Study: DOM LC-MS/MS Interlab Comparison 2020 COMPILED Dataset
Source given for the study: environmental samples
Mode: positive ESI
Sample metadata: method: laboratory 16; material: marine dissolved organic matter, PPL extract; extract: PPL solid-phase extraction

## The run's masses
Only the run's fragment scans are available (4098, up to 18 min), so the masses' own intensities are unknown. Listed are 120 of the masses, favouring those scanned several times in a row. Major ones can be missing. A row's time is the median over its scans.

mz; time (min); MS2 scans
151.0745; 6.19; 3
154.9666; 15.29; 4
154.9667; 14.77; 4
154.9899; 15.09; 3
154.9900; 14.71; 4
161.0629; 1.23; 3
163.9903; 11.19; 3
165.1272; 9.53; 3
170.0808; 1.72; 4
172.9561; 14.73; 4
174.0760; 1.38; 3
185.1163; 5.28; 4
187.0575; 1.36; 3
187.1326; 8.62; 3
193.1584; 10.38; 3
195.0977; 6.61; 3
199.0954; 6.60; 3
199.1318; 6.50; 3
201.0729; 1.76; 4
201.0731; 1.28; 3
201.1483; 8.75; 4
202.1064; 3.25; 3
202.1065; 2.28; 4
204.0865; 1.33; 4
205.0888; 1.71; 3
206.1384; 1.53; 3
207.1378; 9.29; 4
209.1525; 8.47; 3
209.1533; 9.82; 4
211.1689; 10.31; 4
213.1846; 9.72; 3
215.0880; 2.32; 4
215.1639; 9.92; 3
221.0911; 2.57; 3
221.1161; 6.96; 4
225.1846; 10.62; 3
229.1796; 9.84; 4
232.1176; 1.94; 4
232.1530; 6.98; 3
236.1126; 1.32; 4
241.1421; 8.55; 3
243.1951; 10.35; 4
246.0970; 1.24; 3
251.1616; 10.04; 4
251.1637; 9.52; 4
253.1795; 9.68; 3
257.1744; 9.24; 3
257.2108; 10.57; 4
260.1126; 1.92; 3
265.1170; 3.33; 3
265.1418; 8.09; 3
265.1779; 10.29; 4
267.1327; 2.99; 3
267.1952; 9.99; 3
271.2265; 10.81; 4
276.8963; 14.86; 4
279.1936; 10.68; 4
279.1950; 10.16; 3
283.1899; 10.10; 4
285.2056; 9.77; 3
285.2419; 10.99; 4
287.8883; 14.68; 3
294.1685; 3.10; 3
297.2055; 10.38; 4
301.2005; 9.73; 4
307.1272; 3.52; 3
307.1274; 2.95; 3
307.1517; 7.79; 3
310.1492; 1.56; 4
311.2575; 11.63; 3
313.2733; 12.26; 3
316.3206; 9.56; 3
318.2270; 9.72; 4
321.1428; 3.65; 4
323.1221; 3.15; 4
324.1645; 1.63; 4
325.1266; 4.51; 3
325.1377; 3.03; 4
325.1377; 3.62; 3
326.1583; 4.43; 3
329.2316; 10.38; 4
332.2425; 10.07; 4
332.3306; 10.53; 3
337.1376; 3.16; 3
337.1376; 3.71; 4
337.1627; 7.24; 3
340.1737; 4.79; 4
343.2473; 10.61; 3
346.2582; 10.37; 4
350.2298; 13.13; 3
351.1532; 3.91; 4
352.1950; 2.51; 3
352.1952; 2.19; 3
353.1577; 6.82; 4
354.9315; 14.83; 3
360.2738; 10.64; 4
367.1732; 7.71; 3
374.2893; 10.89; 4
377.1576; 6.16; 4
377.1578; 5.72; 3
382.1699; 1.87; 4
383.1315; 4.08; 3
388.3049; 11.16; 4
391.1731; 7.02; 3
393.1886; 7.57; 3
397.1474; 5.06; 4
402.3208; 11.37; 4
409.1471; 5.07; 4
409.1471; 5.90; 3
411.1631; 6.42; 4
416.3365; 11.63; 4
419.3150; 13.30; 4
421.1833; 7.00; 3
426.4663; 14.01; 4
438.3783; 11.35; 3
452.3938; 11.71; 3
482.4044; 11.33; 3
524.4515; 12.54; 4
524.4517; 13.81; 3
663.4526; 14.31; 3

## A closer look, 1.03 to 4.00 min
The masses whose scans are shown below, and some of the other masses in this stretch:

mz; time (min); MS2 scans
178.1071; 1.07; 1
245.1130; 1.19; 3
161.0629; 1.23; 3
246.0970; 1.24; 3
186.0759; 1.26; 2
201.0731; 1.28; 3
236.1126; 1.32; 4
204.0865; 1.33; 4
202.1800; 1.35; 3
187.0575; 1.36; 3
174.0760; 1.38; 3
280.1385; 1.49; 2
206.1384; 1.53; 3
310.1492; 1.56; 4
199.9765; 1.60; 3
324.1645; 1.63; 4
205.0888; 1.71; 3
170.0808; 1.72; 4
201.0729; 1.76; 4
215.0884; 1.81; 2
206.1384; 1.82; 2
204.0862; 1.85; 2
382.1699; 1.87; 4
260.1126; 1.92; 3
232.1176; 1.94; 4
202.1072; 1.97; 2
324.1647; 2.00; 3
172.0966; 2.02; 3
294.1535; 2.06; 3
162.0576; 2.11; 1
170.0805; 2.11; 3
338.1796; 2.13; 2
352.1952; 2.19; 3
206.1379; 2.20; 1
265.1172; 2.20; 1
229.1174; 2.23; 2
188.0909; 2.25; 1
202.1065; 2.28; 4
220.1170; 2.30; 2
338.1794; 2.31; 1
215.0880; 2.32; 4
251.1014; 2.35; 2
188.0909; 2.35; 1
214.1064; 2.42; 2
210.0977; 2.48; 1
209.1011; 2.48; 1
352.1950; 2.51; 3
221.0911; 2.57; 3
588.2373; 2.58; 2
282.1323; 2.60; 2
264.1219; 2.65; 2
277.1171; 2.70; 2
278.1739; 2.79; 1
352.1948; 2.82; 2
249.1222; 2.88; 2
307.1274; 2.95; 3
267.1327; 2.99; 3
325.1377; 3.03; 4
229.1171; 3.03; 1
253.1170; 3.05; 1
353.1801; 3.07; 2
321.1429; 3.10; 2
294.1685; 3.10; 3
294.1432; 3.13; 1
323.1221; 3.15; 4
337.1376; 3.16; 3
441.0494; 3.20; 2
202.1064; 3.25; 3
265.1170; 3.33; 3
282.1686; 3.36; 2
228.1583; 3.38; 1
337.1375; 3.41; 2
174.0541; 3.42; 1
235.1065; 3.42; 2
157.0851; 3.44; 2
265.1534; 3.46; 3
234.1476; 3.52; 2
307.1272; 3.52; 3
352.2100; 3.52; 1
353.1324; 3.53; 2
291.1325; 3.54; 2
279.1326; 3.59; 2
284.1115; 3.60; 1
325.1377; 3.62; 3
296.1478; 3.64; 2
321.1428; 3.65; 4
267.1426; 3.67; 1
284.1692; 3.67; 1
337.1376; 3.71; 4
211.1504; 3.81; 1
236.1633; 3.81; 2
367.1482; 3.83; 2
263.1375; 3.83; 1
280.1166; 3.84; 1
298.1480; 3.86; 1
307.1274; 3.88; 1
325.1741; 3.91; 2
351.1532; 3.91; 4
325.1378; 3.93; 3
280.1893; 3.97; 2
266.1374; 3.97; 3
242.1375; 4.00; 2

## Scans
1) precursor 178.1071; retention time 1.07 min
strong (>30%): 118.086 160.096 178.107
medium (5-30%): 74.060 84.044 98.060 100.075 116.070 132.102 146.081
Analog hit: 3-hydroxybutyroyl homoserine | CC(O)CC(=O)NC(CCO)C(=O)O | [M+H]+ | delta -27.9949 | -CO. Ion C7H16NO4+, neutral C7H15NO4. The link is tentative.
Assigned peaks:
- 178.107 C7H16NO4+ (precursor)
- 160.096 C7H14NO3+ (loss of H2O)
- 146.081 C6H12NO3+ (loss of CH4O)
- 118.086 C5H12NO2+ (loss of C2H4O2)
- 116.070 C5H10NO2+ (loss of C2H6O2)
- 100.075 C5H10NO+ (loss of C2H6O3)
- 84.044 C4H6NO+
- 74.060 C3H8NO+

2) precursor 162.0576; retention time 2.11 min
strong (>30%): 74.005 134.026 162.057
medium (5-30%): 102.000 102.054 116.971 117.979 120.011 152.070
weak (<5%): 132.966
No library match. Tentative formulas, best first: C6H12NO2S+, score 0.76. Under C6H12NO2S+: peaks explained: 134.026 C4H8NO2S+, 120.011 C3H6NO2S+, 102.054 C4H8NO2+, 102.000 C3H4NOS+, 74.005 C2H4NS+. Losses from the precursor: C2H4 to 134.026, C3H6 to 120.011.

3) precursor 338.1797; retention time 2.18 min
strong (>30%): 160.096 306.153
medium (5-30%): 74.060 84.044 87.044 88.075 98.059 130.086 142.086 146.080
Ion formula C14H28NO8+; adduct and structure open. Likely class: Organooxygen compounds.
Assigned peaks:
- 306.153 C13H24NO7+ (loss of CH4O)
- 160.096 C7H14NO3+
- 146.080 C6H12NO3+
- 142.086 C7H12NO2+
- 130.086 C6H12NO2+
- 98.059 C5H8NO+
- 88.075 C4H10NO+
- 87.044 C4H7O2+
- 84.044 C4H6NO+
- 74.060 C3H8NO+

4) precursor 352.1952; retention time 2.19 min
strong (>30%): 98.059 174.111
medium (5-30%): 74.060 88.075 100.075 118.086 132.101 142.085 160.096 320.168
Likely formula C15H29NO8 ([M+H]+, ion C15H30NO8+). Likely class: Organooxygen compounds.
Assigned peaks:
- 174.111 C8H16NO3+
- 160.096 C7H14NO3+
- 142.085 C7H12NO2+
- 132.101 C6H14NO2+
- 118.086 C5H12NO2+
- 100.075 C5H10NO+
- 98.059 C5H8NO+
- 88.075 C4H10NO+
- 74.060 C3H8NO+

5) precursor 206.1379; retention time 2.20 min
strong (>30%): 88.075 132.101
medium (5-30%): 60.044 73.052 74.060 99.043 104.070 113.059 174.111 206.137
Ion formula C9H20NO4+; adduct and structure open.
Assigned peaks:
- 206.137 C9H20NO4+ (precursor)
- 174.111 C8H16NO3+ (loss of CH4O)
- 132.101 C6H14NO2+ (loss of C3H6O2)
- 113.059 C6H9O2+
- 104.070 C4H10NO2+
- 99.043 C5H7O2+
- 88.075 C4H10NO+
- 74.060 C3H8NO+
- 60.044 C2H6NO+

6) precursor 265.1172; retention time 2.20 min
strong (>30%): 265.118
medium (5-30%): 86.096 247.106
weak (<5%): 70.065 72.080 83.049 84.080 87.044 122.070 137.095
Likely formula C13H16N2O4 ([M+H]+, ion C13H17N2O4+).
Assigned peaks:
- 265.118 C13H17N2O4+ (precursor)
- 247.106 C13H15N2O3+ (loss of H2O)
- 137.095 C9H13O+
- 87.044 C4H7O2+
- 86.096 C5H12N+
- 84.080 C5H10N+
- 83.049 C5H7O+
- 72.080 C4H10N+
- 70.065 C4H8N+

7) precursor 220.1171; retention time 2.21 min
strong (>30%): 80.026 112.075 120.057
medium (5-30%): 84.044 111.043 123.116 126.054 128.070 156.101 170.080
Likely formula C9H17NO5 ([M+H]+, ion C9H18NO5+). Likely class: Organooxygen compounds.
Assigned peaks:
- 170.080 C8H12NO3+
- 156.101 C8H14NO2+ (loss of CH2O2 + H2O)
- 128.070 C6H10NO2+ (loss of C3H8O3)
- 126.054 C6H8NO2+
- 120.057 C8H8O+•
- 112.075 C6H10NO+
- 111.043 C6H7O2+
- 84.044 C4H6NO+
- 80.026 C5H4O+•

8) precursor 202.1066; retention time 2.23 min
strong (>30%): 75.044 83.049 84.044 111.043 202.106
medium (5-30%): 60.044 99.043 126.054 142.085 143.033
Ion formula C9H16NO4+; adduct and structure open.
Assigned peaks:
- 202.106 C9H16NO4+ (precursor)
- 143.033 C6H7O4+ (loss of C3H9N)
- 142.085 C7H12NO2+ (loss of C2H4O2)
- 126.054 C6H8NO2+ (loss of C3H8O2)
- 111.043 C6H7O2+ (loss of C3H9NO2)
- 99.043 C5H7O2+
- 84.044 C4H6NO+
- 83.049 C5H7O+
- 75.044 C3H7O2+
- 60.044 C2H6NO+

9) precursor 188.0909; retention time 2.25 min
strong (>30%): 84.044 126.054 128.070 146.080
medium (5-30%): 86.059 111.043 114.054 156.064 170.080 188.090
Ion formula C8H14NO4+; adduct and structure open. Likely class: Organooxygen compounds. Possibly formed in the source.
Assigned peaks:
- 188.090 C8H14NO4+ (precursor)
- 170.080 C8H12NO3+ (loss of H2O)
- 156.064 C7H10NO3+ (loss of CH4O)
- 146.080 C6H12NO3+ (loss of C2H2O)
- 128.070 C6H10NO2+ (loss of C2H4O2)
- 126.054 C6H8NO2+ (loss of C2H6O2)
- 114.054 C5H8NO2+ (loss of C3H6O2)
- 111.043 C6H7O2+ (loss of C2H7NO2)
- 86.059 C4H8NO+
- 84.044 C4H6NO+

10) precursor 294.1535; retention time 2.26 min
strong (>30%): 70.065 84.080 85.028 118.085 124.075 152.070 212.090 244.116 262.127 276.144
Likely formula C12H23NO7 ([M+H]+, ion C12H24NO7+).
Assigned peaks:
- 276.144 C12H22NO6+ (loss of H2O)
- 262.127 C11H20NO6+ (loss of CH4O)
- 244.116 C11H18NO5+
- 152.070 C8H10NO2+
- 124.075 C7H10NO+
- 118.085 C5H12NO2+
- 85.028 C4H5O2+
- 84.080 C5H10N+
- 70.065 C4H8N+

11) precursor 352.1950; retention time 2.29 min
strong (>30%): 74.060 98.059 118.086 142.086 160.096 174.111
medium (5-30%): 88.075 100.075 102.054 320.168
Likely formula C15H29NO8 ([M+H]+, ion C15H30NO8+). Likely class: Organooxygen compounds.
Assigned peaks:
- 174.111 C8H16NO3+
- 160.096 C7H14NO3+
- 142.086 C7H12NO2+
- 118.086 C5H12NO2+
- 102.054 C4H8NO2+
- 100.075 C5H10NO+
- 98.059 C5H8NO+
- 88.075 C4H10NO+
- 74.060 C3H8NO+

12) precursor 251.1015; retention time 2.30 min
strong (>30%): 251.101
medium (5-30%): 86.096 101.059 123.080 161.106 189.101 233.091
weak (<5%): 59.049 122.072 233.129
Ion formula C12H15N2O4+; adduct and structure open.
Assigned peaks:
- 251.101 C12H15N2O4+ (precursor)
- 233.091 C12H13N2O3+ (loss of H2O)
- 189.101 C11H13N2O+ (loss of CH2O3)
- 161.106 C10H13N2+ (loss of C2H2O4)
- 123.080 C8H11O+
- 101.059 C5H9O2+
- 59.049 C3H7O+

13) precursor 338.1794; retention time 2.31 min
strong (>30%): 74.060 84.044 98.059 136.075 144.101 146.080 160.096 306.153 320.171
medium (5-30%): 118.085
Likely formula C14H27NO8 ([M+H]+, ion C14H28NO8+). Likely class: Organooxygen compounds.
Assigned peaks:
- 320.171 C14H26NO7+ (loss of H2O)
- 306.153 C13H24NO7+ (loss of CH4O)
- 160.096 C7H14NO3+
- 146.080 C6H12NO3+
- 144.101 C7H14NO2+
- 136.075 C8H10NO+
- 118.085 C5H12NO2+
- 98.059 C5H8NO+
- 84.044 C4H6NO+
- 74.060 C3H8NO+

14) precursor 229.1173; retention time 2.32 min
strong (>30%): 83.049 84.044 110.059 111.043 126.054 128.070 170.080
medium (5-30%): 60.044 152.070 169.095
Ion formula C10H17N2O4+; adduct and structure open.
Assigned peaks:
- 170.080 C8H12NO3+ (loss of C2H5NO)
- 152.070 C8H10NO2+ (loss of C2H7NO2)
- 128.070 C6H10NO2+
- 126.054 C6H8NO2+
- 111.043 C6H7O2+
- 110.059 C6H8NO+
- 84.044 C4H6NO+
- 83.049 C5H7O+
- 60.044 C2H6NO+
Chance of each structure for C10H18N2O5 [M+H-H2O]+:
- CC(=O)NC1C(O)OC(C)C(O)C1NC(C)=O 0.07
- 2,4-diacetamido-2,4,6-trideoxy-altrose, CC(=O)NC1C(C)OC(O)C(NC(C)=O)C1O 0.05
- other 0.88

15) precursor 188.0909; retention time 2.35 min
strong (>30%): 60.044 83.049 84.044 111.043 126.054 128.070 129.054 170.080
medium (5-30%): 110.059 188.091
Ion formula C8H14NO4+; adduct and structure open. Likely class: Organooxygen compounds. This scan alone may not settle the call.
Assigned peaks:
- 188.091 C8H14NO4+ (precursor)
- 170.080 C8H12NO3+ (loss of H2O)
- 129.054 C6H9O3+ (loss of C2H5NO)
- 128.070 C6H10NO2+ (loss of C2H4O2)
- 126.054 C6H8NO2+ (loss of C2H6O2)
- 111.043 C6H7O2+ (loss of C2H7NO2)
- 110.059 C6H8NO+ (loss of C2H6O3)
- 84.044 C4H6NO+
- 83.049 C5H7O+
- 60.044 C2H6NO+

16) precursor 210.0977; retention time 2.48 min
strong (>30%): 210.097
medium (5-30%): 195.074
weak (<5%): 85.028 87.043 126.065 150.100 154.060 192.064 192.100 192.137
Likely formula C8H11N5O2 ([M+H]+, ion C8H12N5O2+).
Assigned peaks:
- 210.097 C8H12N5O2+ (precursor)
- 195.074 C7H9N5O2+•
- 192.064 C8H8N4O2+•
- 154.060 C6H8N3O2+ (loss of C2H4N2)
- 126.065 C5H8N3O+ (loss of C3H4N2O)
- 87.043 C4H7O2+
- 85.028 C4H5O2+
Chance of each structure for C8H11N5O2 [M+H]+:
- 8-Aminocaffeine, Cn1c(=O)c2c(nc(N)n2C)n(C)c1=O 0.04
- 8-hydroxy-6-imino-1,3,9-trimethylpurin-2-one, Cn1c(=N)c2nc(O)n(C)c2n(C)c1=O 0.04
- 2-amino-6-methoxy-7,9-dimethylpurin-8-one, COc1nc(N)nc2c1n(C)c(=O)n2C 0.04
- other 0.88

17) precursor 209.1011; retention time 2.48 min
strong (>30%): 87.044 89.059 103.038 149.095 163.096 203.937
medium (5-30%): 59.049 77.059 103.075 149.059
Tentative composition C8H17O6+.
Assigned peaks:
- 163.096 C7H15O4+ (loss of CH2O2)
- 103.075 C5H11O2+
- 103.038 C4H7O3+
- 89.059 C4H9O2+
- 87.044 C4H7O2+
- 77.059 C3H9O2+
- 59.049 C3H7O+

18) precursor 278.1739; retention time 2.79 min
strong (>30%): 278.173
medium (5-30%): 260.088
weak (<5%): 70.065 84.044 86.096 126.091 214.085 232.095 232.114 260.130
Tentative composition C16H24NO3+. This scan alone may not settle the call.

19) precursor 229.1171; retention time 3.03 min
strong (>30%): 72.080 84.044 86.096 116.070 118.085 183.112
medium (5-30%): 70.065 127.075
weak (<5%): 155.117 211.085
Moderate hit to Pyroglutamylvaline, CC(C)C(NC(=O)C1CCC(=O)N1)C(=O)O; C10H16N2O4 as [M+H]+. The formula is firmer than the structure. Belongs to Carboxylic acids and derivatives.
Assigned peaks:
- 183.112 C9H15N2O2+ (loss of CH2O2)
- 155.117 C8H15N2O+ (loss of C2H2O3)
- 118.085 C5H12NO2+
- 116.070 C5H10NO2+
- 86.096 C5H12N+
- 84.044 C4H6NO+
- 72.080 C4H10N+
- 70.065 C4H8N+

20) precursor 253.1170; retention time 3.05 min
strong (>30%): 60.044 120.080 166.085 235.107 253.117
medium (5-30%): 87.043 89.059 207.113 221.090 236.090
[M+H]+ of C12H16N2O4; a weak lead is Ser-phe, NC(CO)C(=O)NC(Cc1ccccc1)C(=O)O or something close to it. Likely class: Carboxylic acids and derivatives.
Assigned peaks:
- 253.117 C12H17N2O4+ (precursor)
- 235.107 C12H15N2O3+ (loss of H2O)
- 207.113 C11H15N2O2+ (loss of CH2O2)
- 166.085 C9H12NO2+ (loss of C3H5NO2)
- 120.080 C8H10N+
- 89.059 C4H9O2+
- 87.043 C4H7O2+
- 60.044 C2H6NO+
Chance of each structure for C12H16N2O4 [M+H]+:
- Ser-phe, NC(CO)C(=O)NC(Cc1ccccc1)C(=O)O 0.18
- other 0.82

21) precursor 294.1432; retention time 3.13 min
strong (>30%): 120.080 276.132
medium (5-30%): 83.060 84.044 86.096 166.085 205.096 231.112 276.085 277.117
[M+H]+ of C14H19N3O4; a weak lead is Gln-Phe, NC(=O)CCC(N)C(=O)NC(Cc1ccccc1)C(=O)O or something close to it. Likely class: Carboxylic acids and derivatives.
Assigned peaks:
- 277.117 C14H17N2O4+ (loss of NH3)
- 231.112 C13H15N2O2+ (loss of CH5NO2)
- 205.096 C11H13N2O2+ (loss of C3H7NO2)
- 166.085 C9H12NO2+
- 120.080 C8H10N+
- 86.096 C5H12N+
- 84.044 C4H6NO+
- 83.060 C4H7N2+
Chance of each structure for C14H19N3O4 [M+H]+:
- Gln-Phe, NC(=O)CCC(N)C(=O)NC(Cc1ccccc1)C(=O)O 0.42
- Phe-Gln, NC(=O)CCC(NC(=O)C(N)Cc1ccccc1)C(=O)O 0.03
- other 0.55

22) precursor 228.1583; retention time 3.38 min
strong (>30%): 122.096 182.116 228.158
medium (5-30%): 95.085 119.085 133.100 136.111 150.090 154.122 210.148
Likely formula C12H21NO3 ([M+H]+, ion C12H22NO3+).
Assigned peaks:
- 228.158 C12H22NO3+ (precursor)
- 210.148 C12H20NO2+ (loss of H2O)
- 182.116 C10H16NO2+ (loss of C2H6O)
- 154.122 C9H16NO+ (loss of C3H6O2)
- 150.090 C9H12NO+
- 136.111 C9H14N+ (loss of C3H8O3)
- 133.100 C10H13+
- 122.096 C8H12N+
- 119.085 C9H11+
- 95.085 C7H11+

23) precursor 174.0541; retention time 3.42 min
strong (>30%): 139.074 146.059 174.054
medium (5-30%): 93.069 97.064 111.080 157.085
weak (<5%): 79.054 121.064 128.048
[M+H]+ of C10H7NO2; a weak lead is 2-quinolinecarboxylic acid, O=C(O)c1ccc2ccccc2n1 or something close to it.

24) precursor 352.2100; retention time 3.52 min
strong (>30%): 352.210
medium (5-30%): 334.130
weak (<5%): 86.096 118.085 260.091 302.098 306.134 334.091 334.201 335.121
Tentative composition C19H30NO5+. This ion alone may not settle the call.

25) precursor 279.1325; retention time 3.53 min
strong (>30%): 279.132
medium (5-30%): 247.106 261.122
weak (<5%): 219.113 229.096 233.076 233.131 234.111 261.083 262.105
Tentative composition C14H19N2O4+. This scan alone may not settle the call.
Assigned peaks:
- 279.132 C14H19N2O4+ (precursor)
- 261.122 C14H17N2O3+ (loss of H2O)
- 229.096 C13H13N2O2+

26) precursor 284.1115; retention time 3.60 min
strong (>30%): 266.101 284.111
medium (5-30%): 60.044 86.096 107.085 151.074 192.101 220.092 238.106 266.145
Likely formula C13H17NO6 ([M+H]+, ion C13H18NO6+).
Assigned peaks:
- 284.111 C13H18NO6+ (precursor)
- 266.101 C13H16NO5+ (loss of H2O)
- 192.101 C11H14NO2+ (loss of C2H4O4)
- 151.074 C9H11O2+
- 107.085 C8H11+
- 86.096 C5H12N+
- 60.044 C2H6NO+

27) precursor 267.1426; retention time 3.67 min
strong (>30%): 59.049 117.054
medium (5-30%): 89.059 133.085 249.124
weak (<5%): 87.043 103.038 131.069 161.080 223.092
Level 3: related to the [M+H]+ ion of 2,5,8,11,14-Pentaoxahexadecan-16-ol, COCCOCCOCCOCCOCCO, with +O -H2 (+13.9793 Da). Formula C11H22O7, [M+H]+. Probably CH2 oxidized to a carbonyl; the site is not known. The scaffold is a hypothesis.
Assigned peaks:
- 161.080 C7H13O4+
- 133.085 C6H13O3+
- 117.054 C5H9O3+
- 103.038 C4H7O3+
- 89.059 C4H9O2+
- 87.043 C4H7O2+
- 59.049 C3H7O+

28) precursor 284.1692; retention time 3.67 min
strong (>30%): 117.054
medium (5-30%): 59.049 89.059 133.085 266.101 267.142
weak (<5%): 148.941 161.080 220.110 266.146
Comes out with scan 27, and together they fit one molecule, C11H22O7, as [M+H]+ there and [M+NH4]+ here. [M+NH4]+ of C11H22O7; best candidate, uncertain: COC(=O)COCCOCCOCCOCCO.
Assigned peaks:
- 267.142 C11H23O7+ (loss of NH3)
- 133.085 C6H13O3+
- 117.054 C5H9O3+
- 89.059 C4H9O2+
- 59.049 C3H7O+
Chance of each structure for C11H22O7 [M+NH4]+:
- COC(=O)COCCOCCOCCOCCO 0.67
- other 0.33

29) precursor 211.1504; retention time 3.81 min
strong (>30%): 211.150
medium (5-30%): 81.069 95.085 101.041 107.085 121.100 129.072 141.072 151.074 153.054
Likely formula C13H22S ([M+H]+, ion C13H23S+).
Assigned peaks:
- 211.150 C13H23S+ (precursor)
- 141.072 C8H13S+ (loss of C5H10)
- 129.072 C7H13S+ (loss of C6H10)
- 121.100 C9H13+ (loss of C4H10S)
- 107.085 C8H11+
- 101.041 C5H9S+
- 95.085 C7H11+
- 81.069 C6H9+

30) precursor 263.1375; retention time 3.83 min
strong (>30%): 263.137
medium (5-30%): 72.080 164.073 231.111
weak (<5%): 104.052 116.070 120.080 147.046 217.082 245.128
Tentative composition C14H19N2O3+. This scan alone may not settle the call.
Assigned peaks:
- 263.137 C14H19N2O3+ (precursor)
- 245.128 C14H17N2O2+ (loss of H2O)
- 231.111 C13H15N2O2+ (loss of CH4O)
- 120.080 C8H10N+
- 116.070 C5H10NO2+
- 72.080 C4H10N+

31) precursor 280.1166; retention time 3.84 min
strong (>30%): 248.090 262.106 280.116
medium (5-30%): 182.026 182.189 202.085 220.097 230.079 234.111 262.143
Tentative composition C14H18NO5+. This scan alone may not settle the call.

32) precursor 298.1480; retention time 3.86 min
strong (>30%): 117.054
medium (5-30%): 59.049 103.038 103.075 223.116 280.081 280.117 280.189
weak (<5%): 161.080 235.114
[M+NH4]+ of C11H20O8; best candidate, uncertain: COC(=O)COCCOCCOCCOCC(=O)O. Likely class: Carboxylic acids and derivatives.
Assigned peaks:
- 223.116 C9H19O6+ (loss of C2H5NO2)
- 161.080 C7H13O4+
- 117.054 C5H9O3+
- 103.075 C5H11O2+
- 103.038 C4H7O3+
- 59.049 C3H7O+
Chance of each structure for C11H20O8 [M+NH4]+:
- COC(=O)COCCOCCOCCOCC(=O)O 0.53
- other 0.47

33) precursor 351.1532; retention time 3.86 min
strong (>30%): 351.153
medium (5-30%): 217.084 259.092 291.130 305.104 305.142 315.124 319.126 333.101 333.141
Ion formula C17H23N2O6+; adduct and structure open. This scan alone may not settle the call.

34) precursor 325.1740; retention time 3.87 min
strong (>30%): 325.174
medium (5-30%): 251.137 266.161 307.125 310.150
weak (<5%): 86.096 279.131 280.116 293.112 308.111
Tentative composition C16H25N2O5+.
Assigned peaks:
- 325.174 C16H25N2O5+ (precursor)
- 310.150 C15H22N2O5+•
- 266.161 C14H22N2O3+•
- 251.137 C13H19N2O3+ (loss of C3H6O2)
- 86.096 C5H12N+

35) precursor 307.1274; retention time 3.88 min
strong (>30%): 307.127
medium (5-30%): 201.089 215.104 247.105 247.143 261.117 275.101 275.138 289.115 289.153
Ion formula C15H19N2O5+; adduct and structure open. This scan alone may not settle the call.
Assigned peaks:
- 307.127 C15H19N2O5+ (precursor)
- 275.101 C14H15N2O4+ (loss of CH4O)

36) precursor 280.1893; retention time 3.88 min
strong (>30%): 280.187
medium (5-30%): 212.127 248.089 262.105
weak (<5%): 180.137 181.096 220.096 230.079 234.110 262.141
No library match. Formula: undetermined. Losses from the precursor: C5H8 to 212.127.

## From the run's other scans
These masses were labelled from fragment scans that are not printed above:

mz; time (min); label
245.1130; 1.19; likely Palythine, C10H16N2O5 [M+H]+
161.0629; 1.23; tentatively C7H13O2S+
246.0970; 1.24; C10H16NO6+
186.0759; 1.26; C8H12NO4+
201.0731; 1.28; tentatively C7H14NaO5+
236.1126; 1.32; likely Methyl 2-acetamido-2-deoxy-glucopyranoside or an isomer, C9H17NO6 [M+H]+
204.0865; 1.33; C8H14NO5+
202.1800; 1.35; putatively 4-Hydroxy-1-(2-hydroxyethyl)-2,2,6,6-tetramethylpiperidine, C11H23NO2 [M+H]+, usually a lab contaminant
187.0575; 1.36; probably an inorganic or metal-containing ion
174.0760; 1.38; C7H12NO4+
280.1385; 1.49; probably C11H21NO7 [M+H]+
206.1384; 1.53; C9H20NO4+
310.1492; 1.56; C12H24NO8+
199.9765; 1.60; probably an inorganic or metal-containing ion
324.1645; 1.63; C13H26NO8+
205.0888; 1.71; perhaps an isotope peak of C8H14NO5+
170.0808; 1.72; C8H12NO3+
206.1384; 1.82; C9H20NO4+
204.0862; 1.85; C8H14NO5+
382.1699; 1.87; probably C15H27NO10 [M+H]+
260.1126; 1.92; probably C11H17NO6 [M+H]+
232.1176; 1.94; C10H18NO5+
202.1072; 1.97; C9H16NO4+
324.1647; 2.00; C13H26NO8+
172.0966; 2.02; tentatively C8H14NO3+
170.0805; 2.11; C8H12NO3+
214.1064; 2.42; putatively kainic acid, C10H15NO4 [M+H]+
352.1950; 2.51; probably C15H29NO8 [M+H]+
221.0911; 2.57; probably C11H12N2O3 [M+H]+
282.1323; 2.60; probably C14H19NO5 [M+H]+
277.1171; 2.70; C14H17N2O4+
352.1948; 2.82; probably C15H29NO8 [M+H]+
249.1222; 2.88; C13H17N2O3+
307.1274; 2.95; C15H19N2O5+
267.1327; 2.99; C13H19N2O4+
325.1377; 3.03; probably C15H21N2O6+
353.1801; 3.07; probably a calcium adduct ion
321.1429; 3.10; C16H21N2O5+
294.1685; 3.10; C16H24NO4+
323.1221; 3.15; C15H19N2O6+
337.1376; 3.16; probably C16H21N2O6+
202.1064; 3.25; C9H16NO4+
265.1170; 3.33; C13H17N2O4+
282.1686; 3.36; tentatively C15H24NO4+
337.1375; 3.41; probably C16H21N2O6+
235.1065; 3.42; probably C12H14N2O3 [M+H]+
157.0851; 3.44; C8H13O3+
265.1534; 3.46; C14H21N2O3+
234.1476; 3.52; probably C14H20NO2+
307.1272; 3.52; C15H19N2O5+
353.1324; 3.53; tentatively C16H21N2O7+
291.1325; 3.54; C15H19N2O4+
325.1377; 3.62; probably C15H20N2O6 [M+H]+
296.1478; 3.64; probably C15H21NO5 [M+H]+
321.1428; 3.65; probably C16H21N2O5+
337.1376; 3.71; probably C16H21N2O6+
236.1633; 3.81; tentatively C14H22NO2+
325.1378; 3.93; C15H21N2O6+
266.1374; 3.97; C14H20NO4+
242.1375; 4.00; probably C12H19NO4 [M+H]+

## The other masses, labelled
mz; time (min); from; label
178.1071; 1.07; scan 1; probably C7H15NO4 [M+H]+
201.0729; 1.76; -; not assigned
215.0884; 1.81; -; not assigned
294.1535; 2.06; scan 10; probably C12H23NO7 [M+H]+
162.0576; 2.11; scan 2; not assigned
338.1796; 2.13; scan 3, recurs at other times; C14H28NO8+ (perhaps background, or a peak's tail)
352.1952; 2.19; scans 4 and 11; probably C15H29NO8 [M+H]+
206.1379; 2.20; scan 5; C9H20NO4+
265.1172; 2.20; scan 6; probably C13H16N2O4 [M+H]+
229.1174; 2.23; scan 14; C10H17N2O4+
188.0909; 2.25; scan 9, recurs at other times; C8H14NO4+ (perhaps background, or a peak's tail)
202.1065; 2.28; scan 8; C9H16NO4+
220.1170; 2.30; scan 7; probably C9H17NO5 [M+H]+
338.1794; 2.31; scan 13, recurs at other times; probably C14H27NO8 [M+H]+ (perhaps background, or a peak's tail)
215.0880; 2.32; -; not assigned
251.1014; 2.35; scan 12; C12H15N2O4+
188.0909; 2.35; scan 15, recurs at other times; probably C8H14NO4+ (perhaps background, or a peak's tail)
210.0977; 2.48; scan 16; probably C8H11N5O2 [M+H]+
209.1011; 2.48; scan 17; tentatively C8H17O6+
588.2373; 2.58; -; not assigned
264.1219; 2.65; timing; probably [M+H-H2O]+ of the molecule that gives 282.1323 (C14H19NO5)
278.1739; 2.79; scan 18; tentatively C16H24NO3+
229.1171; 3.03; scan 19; tentatively Pyroglutamylvaline or an isomer, C10H16N2O4 [M+H]+
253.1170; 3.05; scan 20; tentatively Ser-phe or an isomer, C12H16N2O4 [M+H]+
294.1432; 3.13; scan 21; tentatively Gln-Phe or an isomer, C14H19N3O4 [M+H]+
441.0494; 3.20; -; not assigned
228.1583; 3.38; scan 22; probably C12H21NO3 [M+H]+
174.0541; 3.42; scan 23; tentatively 2-quinolinecarboxylic acid or an isomer, C10H7NO2 [M+H]+
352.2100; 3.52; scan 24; tentatively C19H30NO5+
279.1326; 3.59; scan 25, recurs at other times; tentatively C14H19N2O4+ (perhaps background, or a peak's tail)
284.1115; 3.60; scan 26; probably C13H17NO6 [M+H]+
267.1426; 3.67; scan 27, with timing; probably [M+H]+ of the molecule that gives 284.1692 (tentatively COC(=O)COCCOCCOCCOCCO), usually a lab contaminant
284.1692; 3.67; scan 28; tentatively COC(=O)COCCOCCOCCOCCO, C11H22O7 [M+NH4]+, usually a lab contaminant
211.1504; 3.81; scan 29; probably C13H22S [M+H]+
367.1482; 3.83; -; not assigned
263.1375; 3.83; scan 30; tentatively C14H19N2O3+
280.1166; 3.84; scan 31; tentatively C14H18NO5+
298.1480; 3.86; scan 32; tentatively COC(=O)COCCOCCOCCOCC(=O)O, C11H20O8 [M+NH4]+, usually a lab contaminant
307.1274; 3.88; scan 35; probably C15H19N2O5+
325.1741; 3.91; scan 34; tentatively C16H25N2O5+
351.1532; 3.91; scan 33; probably C17H23N2O6+
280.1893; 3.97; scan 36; not assigned

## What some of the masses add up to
- At 2.60 min, 2 masses probably come from one molecule, C14H19NO5: 282.1323 [M+H]+ and 264.1219 [M+H-H2O]+.
- At 3.67 min, 2 masses probably come from one molecule, tentatively COC(=O)COCCOCCOCCOCCO (C11H22O7), usually a lab contaminant: 284.1692 [M+NH4]+ and 267.1426 [M+H]+.